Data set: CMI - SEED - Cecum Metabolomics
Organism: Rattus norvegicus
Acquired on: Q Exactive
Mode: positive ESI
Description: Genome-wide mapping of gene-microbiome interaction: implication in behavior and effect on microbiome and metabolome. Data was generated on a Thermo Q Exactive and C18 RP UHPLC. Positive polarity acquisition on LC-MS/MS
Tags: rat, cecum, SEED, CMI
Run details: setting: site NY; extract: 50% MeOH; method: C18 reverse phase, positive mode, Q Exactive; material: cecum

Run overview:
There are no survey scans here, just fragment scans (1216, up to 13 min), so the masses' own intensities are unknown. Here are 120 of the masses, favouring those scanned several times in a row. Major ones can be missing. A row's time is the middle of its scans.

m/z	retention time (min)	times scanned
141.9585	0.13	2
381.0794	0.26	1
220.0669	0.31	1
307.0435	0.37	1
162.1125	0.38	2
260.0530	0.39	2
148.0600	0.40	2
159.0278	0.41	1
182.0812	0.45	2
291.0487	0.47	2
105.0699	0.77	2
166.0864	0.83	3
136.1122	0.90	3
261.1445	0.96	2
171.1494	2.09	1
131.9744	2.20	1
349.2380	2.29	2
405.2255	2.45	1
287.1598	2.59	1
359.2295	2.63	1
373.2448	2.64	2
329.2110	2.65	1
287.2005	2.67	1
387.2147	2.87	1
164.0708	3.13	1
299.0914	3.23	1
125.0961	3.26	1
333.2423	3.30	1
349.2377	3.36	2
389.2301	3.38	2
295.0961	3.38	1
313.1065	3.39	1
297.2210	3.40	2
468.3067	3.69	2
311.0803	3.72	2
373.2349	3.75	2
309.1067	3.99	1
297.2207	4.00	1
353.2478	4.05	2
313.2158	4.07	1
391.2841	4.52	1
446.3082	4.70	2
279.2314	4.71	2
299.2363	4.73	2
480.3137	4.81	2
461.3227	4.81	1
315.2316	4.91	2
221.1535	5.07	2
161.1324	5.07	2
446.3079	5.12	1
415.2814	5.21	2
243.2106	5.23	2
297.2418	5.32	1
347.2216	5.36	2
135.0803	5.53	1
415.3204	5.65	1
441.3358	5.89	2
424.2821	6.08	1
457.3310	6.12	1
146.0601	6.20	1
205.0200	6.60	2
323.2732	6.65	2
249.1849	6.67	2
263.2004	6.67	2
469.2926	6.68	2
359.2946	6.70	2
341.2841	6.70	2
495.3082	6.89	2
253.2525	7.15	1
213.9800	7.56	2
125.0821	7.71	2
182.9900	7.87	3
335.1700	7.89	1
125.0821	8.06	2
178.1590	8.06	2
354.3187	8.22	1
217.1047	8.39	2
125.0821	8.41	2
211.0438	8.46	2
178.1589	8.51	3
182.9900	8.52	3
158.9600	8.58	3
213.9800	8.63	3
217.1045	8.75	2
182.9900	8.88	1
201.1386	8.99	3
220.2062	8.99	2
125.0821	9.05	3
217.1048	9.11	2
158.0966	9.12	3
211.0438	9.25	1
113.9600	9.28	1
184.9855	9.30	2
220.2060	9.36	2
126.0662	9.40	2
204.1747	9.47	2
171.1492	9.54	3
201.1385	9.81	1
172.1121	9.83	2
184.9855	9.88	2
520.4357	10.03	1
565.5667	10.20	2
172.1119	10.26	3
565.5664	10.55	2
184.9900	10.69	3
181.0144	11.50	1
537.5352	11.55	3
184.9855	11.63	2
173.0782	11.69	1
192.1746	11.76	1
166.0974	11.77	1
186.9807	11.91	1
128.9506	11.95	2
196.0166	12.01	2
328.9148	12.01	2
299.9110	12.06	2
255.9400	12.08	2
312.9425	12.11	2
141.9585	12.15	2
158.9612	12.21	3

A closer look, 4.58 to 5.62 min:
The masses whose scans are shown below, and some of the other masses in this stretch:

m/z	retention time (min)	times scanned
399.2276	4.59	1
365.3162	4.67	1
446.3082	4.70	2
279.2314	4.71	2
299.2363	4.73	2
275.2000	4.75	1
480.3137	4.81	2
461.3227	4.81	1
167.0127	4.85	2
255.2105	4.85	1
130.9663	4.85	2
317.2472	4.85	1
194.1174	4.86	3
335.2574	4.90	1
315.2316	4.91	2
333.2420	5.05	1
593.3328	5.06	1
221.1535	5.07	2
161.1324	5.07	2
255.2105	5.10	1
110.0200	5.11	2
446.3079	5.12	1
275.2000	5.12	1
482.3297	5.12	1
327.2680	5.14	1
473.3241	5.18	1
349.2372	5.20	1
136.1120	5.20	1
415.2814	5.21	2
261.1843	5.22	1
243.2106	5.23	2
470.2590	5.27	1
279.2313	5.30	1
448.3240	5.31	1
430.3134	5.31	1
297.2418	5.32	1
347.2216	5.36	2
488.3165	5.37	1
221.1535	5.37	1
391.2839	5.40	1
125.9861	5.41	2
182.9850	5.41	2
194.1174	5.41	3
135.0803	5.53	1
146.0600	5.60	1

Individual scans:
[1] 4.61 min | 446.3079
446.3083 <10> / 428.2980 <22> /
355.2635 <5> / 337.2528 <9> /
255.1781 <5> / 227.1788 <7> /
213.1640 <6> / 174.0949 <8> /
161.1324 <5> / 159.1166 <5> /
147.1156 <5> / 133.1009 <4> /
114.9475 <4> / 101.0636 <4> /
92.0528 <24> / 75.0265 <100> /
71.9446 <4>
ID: Tentative composition C27H44NO2S+.
Structure candidates for C27H45NO3S [M+H-H2O]+, most likely first: CSCCNC(=O)CCC(C)C1CCC2C3C(=O)CC4CC(O)CCC4(C)C3CCC12C (in silico) (0.14); other (0.86)
Annotated peaks: 75.0265 C3H7S+; 92.0528 C3H10NS+; 159.1166 C12H15+; 161.1324 C12H17+; 174.0949 C8H16NOS+; 213.1640 C16H21+; 227.1788 C17H23+; 255.1781 C15H27OS+; 337.2528 C24H33O+; 355.2635 C24H35O2+ (C3H9NS lost); 428.2980 C27H42NOS+ (H2O lost); 446.3083 C27H44NO2S+ precursor

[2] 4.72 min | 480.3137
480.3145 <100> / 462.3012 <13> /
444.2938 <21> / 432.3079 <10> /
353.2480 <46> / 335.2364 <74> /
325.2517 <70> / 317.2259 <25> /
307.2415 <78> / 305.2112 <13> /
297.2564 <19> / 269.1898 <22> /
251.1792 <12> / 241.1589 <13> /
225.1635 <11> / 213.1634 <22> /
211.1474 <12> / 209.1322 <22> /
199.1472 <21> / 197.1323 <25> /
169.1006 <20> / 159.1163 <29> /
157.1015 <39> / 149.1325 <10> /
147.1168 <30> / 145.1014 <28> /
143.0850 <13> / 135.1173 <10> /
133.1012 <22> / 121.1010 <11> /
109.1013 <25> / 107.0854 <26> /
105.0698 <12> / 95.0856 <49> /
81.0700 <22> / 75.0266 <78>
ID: Likely formula C27H45NO4S ([M+H]+, ion C27H46NO4S+). Class: Steroids and steroid derivatives.
Structure candidates for C27H45NO4S [M+H]+, most likely first: CSCCNC(=O)C=CC(C)C1CCC2C3C(O)C(O)C4CC(O)CCC4(C)C3CCC12C (in silico) (0.11); CSCCNC(=O)CC=C(C)C1CCC2C3C(O)CC4CC(O)CCC4(C)C3CC(O)C12C (in silico) (0.04); other (0.85)
Annotated peaks: 75.0266 C3H7S+; 81.0700 C6H9+; 95.0856 C7H11+; 105.0698 C8H9+; 107.0854 C8H11+; 109.1013 C8H13+; 121.1010 C9H13+; 133.1012 C10H13+; 135.1173 C10H15+; 143.0850 C11H11+; 145.1014 C11H13+; 147.1168 C11H15+; 149.1325 C11H17+; 157.1015 C12H13+; 159.1163 C12H15+; 169.1006 C13H13+; 197.1323 C15H17+; 199.1472 C15H19+; 209.1322 C16H17+; 211.1474 C16H19+; 213.1634 C16H21+; 225.1635 C17H21+; 241.1589 C17H21O+; 251.1792 C19H23+; 269.1898 C19H25O+; 297.2564 C22H33+; 305.2112 C19H29O3+; 317.2259 C24H29+; 325.2517 C23H33O+; 335.2364 C24H31O+; 353.2480 C24H33O2+; 444.2938 C27H42NO2S+ (2 H2O lost); 480.3145 C27H46NO4S+ precursor

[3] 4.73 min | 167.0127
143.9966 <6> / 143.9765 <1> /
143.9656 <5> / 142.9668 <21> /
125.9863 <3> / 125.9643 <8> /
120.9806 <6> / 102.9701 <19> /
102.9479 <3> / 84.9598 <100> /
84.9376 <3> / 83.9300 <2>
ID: Reads as inorganic or metal-containing ion.

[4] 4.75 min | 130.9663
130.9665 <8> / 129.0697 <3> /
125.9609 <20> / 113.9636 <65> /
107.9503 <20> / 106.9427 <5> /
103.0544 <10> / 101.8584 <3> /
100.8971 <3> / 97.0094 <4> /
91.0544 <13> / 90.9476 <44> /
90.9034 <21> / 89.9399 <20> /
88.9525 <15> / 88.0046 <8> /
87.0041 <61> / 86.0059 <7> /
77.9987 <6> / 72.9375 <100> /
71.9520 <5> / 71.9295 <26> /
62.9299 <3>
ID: Reads as inorganic or metal-containing ion.

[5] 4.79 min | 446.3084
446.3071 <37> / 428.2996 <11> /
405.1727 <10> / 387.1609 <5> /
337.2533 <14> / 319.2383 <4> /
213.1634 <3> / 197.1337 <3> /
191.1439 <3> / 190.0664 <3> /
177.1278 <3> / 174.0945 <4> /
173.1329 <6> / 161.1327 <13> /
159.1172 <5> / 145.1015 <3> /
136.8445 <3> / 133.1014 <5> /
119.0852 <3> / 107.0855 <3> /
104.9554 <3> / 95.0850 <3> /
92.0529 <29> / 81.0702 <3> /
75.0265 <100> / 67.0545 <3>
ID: Tentative composition C27H44NO2S+.
Structure candidates, most likely first: CSCCNC(=O)CCC(C)C1CCC2C3C(O)C(O)C4CC(O)CCC4(C)C3CCC12C as [M+H-2H2O]+ (0.17); CSCCNC(=O)CCC(C)C1CCC2C3C(O)CC4CC(=O)CCC4(C)C3CCC12C as [M+H-H2O]+ (in silico) (0.06); other (0.77)
Annotated peaks: 75.0265 C3H7S+; 92.0529 C3H10NS+; 133.1014 C10H13+; 159.1172 C12H15+; 161.1327 C12H17+; 173.1329 C13H17+; 174.0945 C8H16NOS+; 337.2533 C24H33O+; 428.2996 C27H42NOS+ (H2O lost); 446.3071 C27H44NO2S+ precursor

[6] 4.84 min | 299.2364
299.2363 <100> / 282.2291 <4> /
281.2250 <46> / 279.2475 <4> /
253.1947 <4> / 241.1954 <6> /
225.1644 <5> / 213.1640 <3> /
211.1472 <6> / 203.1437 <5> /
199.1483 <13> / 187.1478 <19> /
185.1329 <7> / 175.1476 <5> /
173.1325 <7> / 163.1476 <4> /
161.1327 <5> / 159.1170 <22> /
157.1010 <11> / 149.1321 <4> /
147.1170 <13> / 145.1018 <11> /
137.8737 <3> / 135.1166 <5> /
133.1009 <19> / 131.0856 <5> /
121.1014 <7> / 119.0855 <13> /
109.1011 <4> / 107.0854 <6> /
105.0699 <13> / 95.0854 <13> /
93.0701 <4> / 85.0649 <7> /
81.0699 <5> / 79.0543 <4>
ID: The ion is C21H31O+.
Structure candidates for C21H32O2 [M+H-H2O]+, most likely first: 5beta-pregnan-3,20-dione, CC(=O)C1CCC2C3CCC4CC(=O)CCC4(C)C3CCC12C (0.21); CC(=O)C1CCC2C3CC=C4CCCCC4(C)C3C(O)CC12C (0.07); CC(=O)C1CCC2C3CCC4CC=CCC4(C)C3CC(O)C12C (in silico) (0.03); other (0.69)
Annotated peaks: 79.0543 C6H7+; 81.0699 C6H9+; 85.0649 C5H9O+; 93.0701 C7H9+; 95.0854 C7H11+; 105.0699 C8H9+; 107.0854 C8H11+; 109.1011 C8H13+; 119.0855 C9H11+; 121.1014 C9H13+; 131.0856 C10H11+; 133.1009 C10H13+; 135.1166 C10H15+; 145.1018 C11H13+; 147.1170 C11H15+; 149.1321 C11H17+; 157.1010 C12H13+; 159.1170 C12H15+; 161.1327 C12H17+; 163.1476 C12H19+; 173.1325 C13H17+; 175.1476 C13H19+; 185.1329 C14H17+; 187.1478 C14H19+; 199.1483 C15H19+; 203.1437 C14H19O+ (C7H12 lost); 211.1472 C16H19+ (C5H12O lost); 213.1640 C16H21+ (C5H10O lost); 225.1644 C17H21+ (C4H10O lost); 241.1954 C18H25+ (C3H6O lost); 253.1947 C19H25+ (C2H6O lost); 299.2363 C21H31O+ precursor

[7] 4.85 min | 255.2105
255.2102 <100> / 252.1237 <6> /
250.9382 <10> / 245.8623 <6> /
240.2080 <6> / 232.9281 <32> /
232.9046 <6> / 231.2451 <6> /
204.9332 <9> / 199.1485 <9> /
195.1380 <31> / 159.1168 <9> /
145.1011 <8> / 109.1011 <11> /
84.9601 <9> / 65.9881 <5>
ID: The ion is C19H27+. This scan alone may not settle the call.

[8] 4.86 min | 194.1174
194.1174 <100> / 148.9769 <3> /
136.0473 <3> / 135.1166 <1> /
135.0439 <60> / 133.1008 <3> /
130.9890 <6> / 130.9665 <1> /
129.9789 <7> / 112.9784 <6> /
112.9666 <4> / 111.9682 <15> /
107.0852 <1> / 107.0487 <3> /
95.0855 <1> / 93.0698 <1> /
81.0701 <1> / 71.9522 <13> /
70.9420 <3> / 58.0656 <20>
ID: Likely formula C11H16NO2 ([M]+, ion C11H16NO2+).
Structure candidates for C11H16NO2 [M]+, most likely first: (4-carboxyphenyl)methyl-trimethylazanium, C[N+](C)(C)Cc1ccc(C(=O)O)cc1 (0.48); (3-carboxyphenyl)methyl-trimethylazanium, C[N+](C)(C)Cc1cccc(C(=O)O)c1 (0.03); other (0.49)
Annotated peaks: 58.0656 C3H8N+; 107.0487 C7H7O+ (C4H9NO lost); 133.1008 C10H13+ (CH3NO2 lost); 135.0439 C8H7O2+ (C3H9N lost); 194.1174 C11H16NO2+ precursor

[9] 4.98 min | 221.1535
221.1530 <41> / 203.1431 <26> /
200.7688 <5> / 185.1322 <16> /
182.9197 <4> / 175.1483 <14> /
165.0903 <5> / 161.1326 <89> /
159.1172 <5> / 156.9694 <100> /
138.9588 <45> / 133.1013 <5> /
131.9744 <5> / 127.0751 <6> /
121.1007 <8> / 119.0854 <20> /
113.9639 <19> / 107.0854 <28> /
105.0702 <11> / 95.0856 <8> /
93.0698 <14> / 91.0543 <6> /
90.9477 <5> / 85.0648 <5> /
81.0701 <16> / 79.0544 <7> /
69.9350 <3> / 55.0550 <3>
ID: Likely formula C14H20O2 ([M+H]+, ion C14H21O2+).
Structure candidates for C14H20O2 [M+H]+, most likely first: C=C1CCCC2(C)CC3OC(=O)CC3CC12 (0.10); other (0.90)
Annotated peaks: 79.0544 C6H7+; 81.0701 C6H9+; 85.0648 C5H9O+; 91.0543 C7H7+; 93.0698 C7H9+; 95.0856 C7H11+; 105.0702 C8H9+; 107.0854 C8H11+; 119.0854 C9H11+; 121.1007 C9H13+; 127.0751 C7H11O2+ (C7H10 lost); 133.1013 C10H13+ (C4H8O2 lost); 159.1172 C12H15+ (C2H6O2 lost); 161.1326 C12H17+ (C2H4O2 lost); 165.0903 C10H13O2+ (C4H8 lost); 175.1483 C13H19+ (CH2O2 lost); 185.1322 C14H17+ (2 H2O lost); 203.1431 C14H19O+ (H2O lost); 221.1530 C14H21O2+ precursor

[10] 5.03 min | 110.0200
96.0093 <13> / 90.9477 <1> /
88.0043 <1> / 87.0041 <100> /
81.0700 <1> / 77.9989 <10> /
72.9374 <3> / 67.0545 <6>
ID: Reads as inorganic or metal-containing ion. This scan alone may not settle the call.

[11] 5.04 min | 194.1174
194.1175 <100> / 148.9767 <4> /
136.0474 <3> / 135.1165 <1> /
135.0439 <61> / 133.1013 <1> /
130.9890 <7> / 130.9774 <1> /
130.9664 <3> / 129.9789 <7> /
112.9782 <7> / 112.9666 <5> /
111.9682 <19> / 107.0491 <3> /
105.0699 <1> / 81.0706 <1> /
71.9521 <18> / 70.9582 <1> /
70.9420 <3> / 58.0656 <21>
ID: Likely formula C11H16NO2 ([M]+, ion C11H16NO2+).
Structure candidates for C11H16NO2 [M]+, most likely first: (4-carboxyphenyl)methyl-trimethylazanium, C[N+](C)(C)Cc1ccc(C(=O)O)cc1 (0.48); (3-carboxyphenyl)methyl-trimethylazanium, C[N+](C)(C)Cc1cccc(C(=O)O)c1 (0.03); other (0.49)
Annotated peaks: 58.0656 C3H8N+; 107.0491 C7H7O+ (C4H9NO lost); 135.0439 C8H7O2+ (C3H9N lost); 194.1175 C11H16NO2+ precursor

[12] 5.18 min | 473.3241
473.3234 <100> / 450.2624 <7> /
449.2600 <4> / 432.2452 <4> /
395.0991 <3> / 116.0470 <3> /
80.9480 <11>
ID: Tentative composition C29H45O5+. This scan alone may not settle the call.

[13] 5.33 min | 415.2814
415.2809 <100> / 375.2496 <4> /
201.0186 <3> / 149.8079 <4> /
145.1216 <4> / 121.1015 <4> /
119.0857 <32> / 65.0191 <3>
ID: Tentative composition C24H40NaO4+.
Annotated peaks: 119.0857 C9H11+; 121.1015 C9H13+; 145.1216 C8H17O2+; 375.2496 C21H36NaO4+ (C3H4 lost); 415.2809 C24H40NaO4+ precursor

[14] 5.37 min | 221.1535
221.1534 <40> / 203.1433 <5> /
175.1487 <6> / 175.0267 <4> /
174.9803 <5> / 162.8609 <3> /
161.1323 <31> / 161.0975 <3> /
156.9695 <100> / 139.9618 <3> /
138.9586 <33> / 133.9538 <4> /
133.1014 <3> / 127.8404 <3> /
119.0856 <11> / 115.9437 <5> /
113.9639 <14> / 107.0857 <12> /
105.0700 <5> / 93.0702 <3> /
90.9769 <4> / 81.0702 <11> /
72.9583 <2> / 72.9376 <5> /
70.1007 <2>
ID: The ion is C14H21O2+. This scan alone may not settle the call. Much of the strong signal is not assigned to this ion.

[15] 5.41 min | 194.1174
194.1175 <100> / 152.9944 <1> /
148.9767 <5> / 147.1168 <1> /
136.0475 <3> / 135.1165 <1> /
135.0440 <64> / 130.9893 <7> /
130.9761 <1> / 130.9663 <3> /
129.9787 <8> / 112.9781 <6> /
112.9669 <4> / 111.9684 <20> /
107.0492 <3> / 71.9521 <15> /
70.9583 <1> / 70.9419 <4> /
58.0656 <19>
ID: Likely formula C11H16NO2 ([M]+, ion C11H16NO2+).
Structure candidates for C11H16NO2 [M]+, most likely first: (4-carboxyphenyl)methyl-trimethylazanium, C[N+](C)(C)Cc1ccc(C(=O)O)cc1 (0.53); other (0.47)
Annotated peaks: 58.0656 C3H8N+; 107.0492 C7H7O+ (C4H9NO lost); 135.0440 C8H7O2+ (C3H9N lost); 194.1175 C11H16NO2+ precursor

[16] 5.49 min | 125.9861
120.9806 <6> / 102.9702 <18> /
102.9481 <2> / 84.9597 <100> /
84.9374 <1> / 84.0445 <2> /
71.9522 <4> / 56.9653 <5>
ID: Probably not a sample metabolite as such: calcium adduct ion, CaC3H4NO2+.

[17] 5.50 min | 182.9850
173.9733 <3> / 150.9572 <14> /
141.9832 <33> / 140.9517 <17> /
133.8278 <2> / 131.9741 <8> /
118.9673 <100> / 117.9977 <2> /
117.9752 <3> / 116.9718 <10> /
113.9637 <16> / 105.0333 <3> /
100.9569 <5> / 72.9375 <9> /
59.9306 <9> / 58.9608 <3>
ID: Reads as inorganic or metal-containing ion.

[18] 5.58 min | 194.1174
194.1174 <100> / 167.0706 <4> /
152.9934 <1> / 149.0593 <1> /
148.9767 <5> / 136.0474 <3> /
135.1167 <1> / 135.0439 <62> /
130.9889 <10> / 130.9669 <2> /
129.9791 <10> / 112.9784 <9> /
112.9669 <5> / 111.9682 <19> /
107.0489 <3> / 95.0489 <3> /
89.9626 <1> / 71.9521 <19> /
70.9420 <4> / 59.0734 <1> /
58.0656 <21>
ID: Likely formula C11H16NO2 ([M]+, ion C11H16NO2+).
Structure candidates for C11H16NO2 [M]+, most likely first: (4-carboxyphenyl)methyl-trimethylazanium, C[N+](C)(C)Cc1ccc(C(=O)O)cc1 (0.48); (3-carboxyphenyl)methyl-trimethylazanium, C[N+](C)(C)Cc1cccc(C(=O)O)c1 (0.03); other (0.49)
Annotated peaks: 58.0656 C3H8N+; 95.0489 C6H7O+ (C5H9NO lost); 107.0489 C7H7O+ (C4H9NO lost); 135.0439 C8H7O2+ (C3H9N lost); 194.1174 C11H16NO2+ precursor

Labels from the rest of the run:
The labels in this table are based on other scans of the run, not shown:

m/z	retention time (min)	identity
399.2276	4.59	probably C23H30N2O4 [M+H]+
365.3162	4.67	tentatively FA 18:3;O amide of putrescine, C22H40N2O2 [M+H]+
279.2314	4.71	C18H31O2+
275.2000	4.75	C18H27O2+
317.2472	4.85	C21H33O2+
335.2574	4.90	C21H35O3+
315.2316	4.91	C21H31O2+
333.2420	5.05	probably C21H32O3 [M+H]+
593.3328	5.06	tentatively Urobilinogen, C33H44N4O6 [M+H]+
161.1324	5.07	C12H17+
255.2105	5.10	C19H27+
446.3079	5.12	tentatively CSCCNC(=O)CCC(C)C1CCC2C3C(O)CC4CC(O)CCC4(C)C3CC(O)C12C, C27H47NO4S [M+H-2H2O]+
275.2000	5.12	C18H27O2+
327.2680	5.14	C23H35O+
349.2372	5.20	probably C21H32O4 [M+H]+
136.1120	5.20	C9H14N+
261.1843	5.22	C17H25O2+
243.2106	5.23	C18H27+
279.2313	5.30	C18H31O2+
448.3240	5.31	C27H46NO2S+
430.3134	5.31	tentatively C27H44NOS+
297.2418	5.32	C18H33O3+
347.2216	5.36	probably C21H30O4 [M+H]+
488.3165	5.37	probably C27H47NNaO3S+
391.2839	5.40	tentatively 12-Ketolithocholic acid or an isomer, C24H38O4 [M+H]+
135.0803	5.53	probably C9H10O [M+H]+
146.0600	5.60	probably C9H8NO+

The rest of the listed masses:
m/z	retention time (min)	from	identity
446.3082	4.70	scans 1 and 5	tentatively C27H44NO2S+
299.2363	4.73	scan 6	C21H31O+
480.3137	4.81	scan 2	probably C27H45NO4S [M+H]+
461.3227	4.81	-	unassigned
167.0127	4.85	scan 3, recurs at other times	probably an inorganic or metal-containing ion (perhaps background, or a peak's tail)
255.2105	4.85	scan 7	probably C19H27+
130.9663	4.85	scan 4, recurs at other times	probably an inorganic or metal-containing ion (perhaps background, or a peak's tail)
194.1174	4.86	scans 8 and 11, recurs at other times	probably C11H16NO2 [M]+ (perhaps background, or a peak's tail)
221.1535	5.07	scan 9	probably C14H20O2 [M+H]+
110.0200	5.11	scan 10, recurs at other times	probably an inorganic or metal-containing ion (perhaps background, or a peak's tail)
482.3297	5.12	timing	probably [M+H]+ of the molecule that gives 446.3079 (C27H47NO4S)
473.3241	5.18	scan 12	tentatively C29H45O5+
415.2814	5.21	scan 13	tentatively C24H40NaO4+
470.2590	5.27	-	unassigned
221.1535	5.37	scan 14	probably C14H21O2+ (the spectrum may be mixed)
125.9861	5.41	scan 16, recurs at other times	probably a calcium adduct ion (perhaps background, or a peak's tail)
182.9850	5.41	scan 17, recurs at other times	probably an inorganic or metal-containing ion (perhaps background, or a peak's tail)
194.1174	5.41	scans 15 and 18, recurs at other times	probably C11H16NO2 [M]+ (perhaps background, or a peak's tail)

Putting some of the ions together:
- At 5.12 min, 2 masses probably come from one molecule, tentatively CSCCNC(=O)CCC(C)C1CCC2C3C(O)CC4CC(O)CCC4(C)C3CC(O)C12C (C27H47NO4S): 446.3079 [M+H-2H2O]+ and 482.3297 [M+H]+.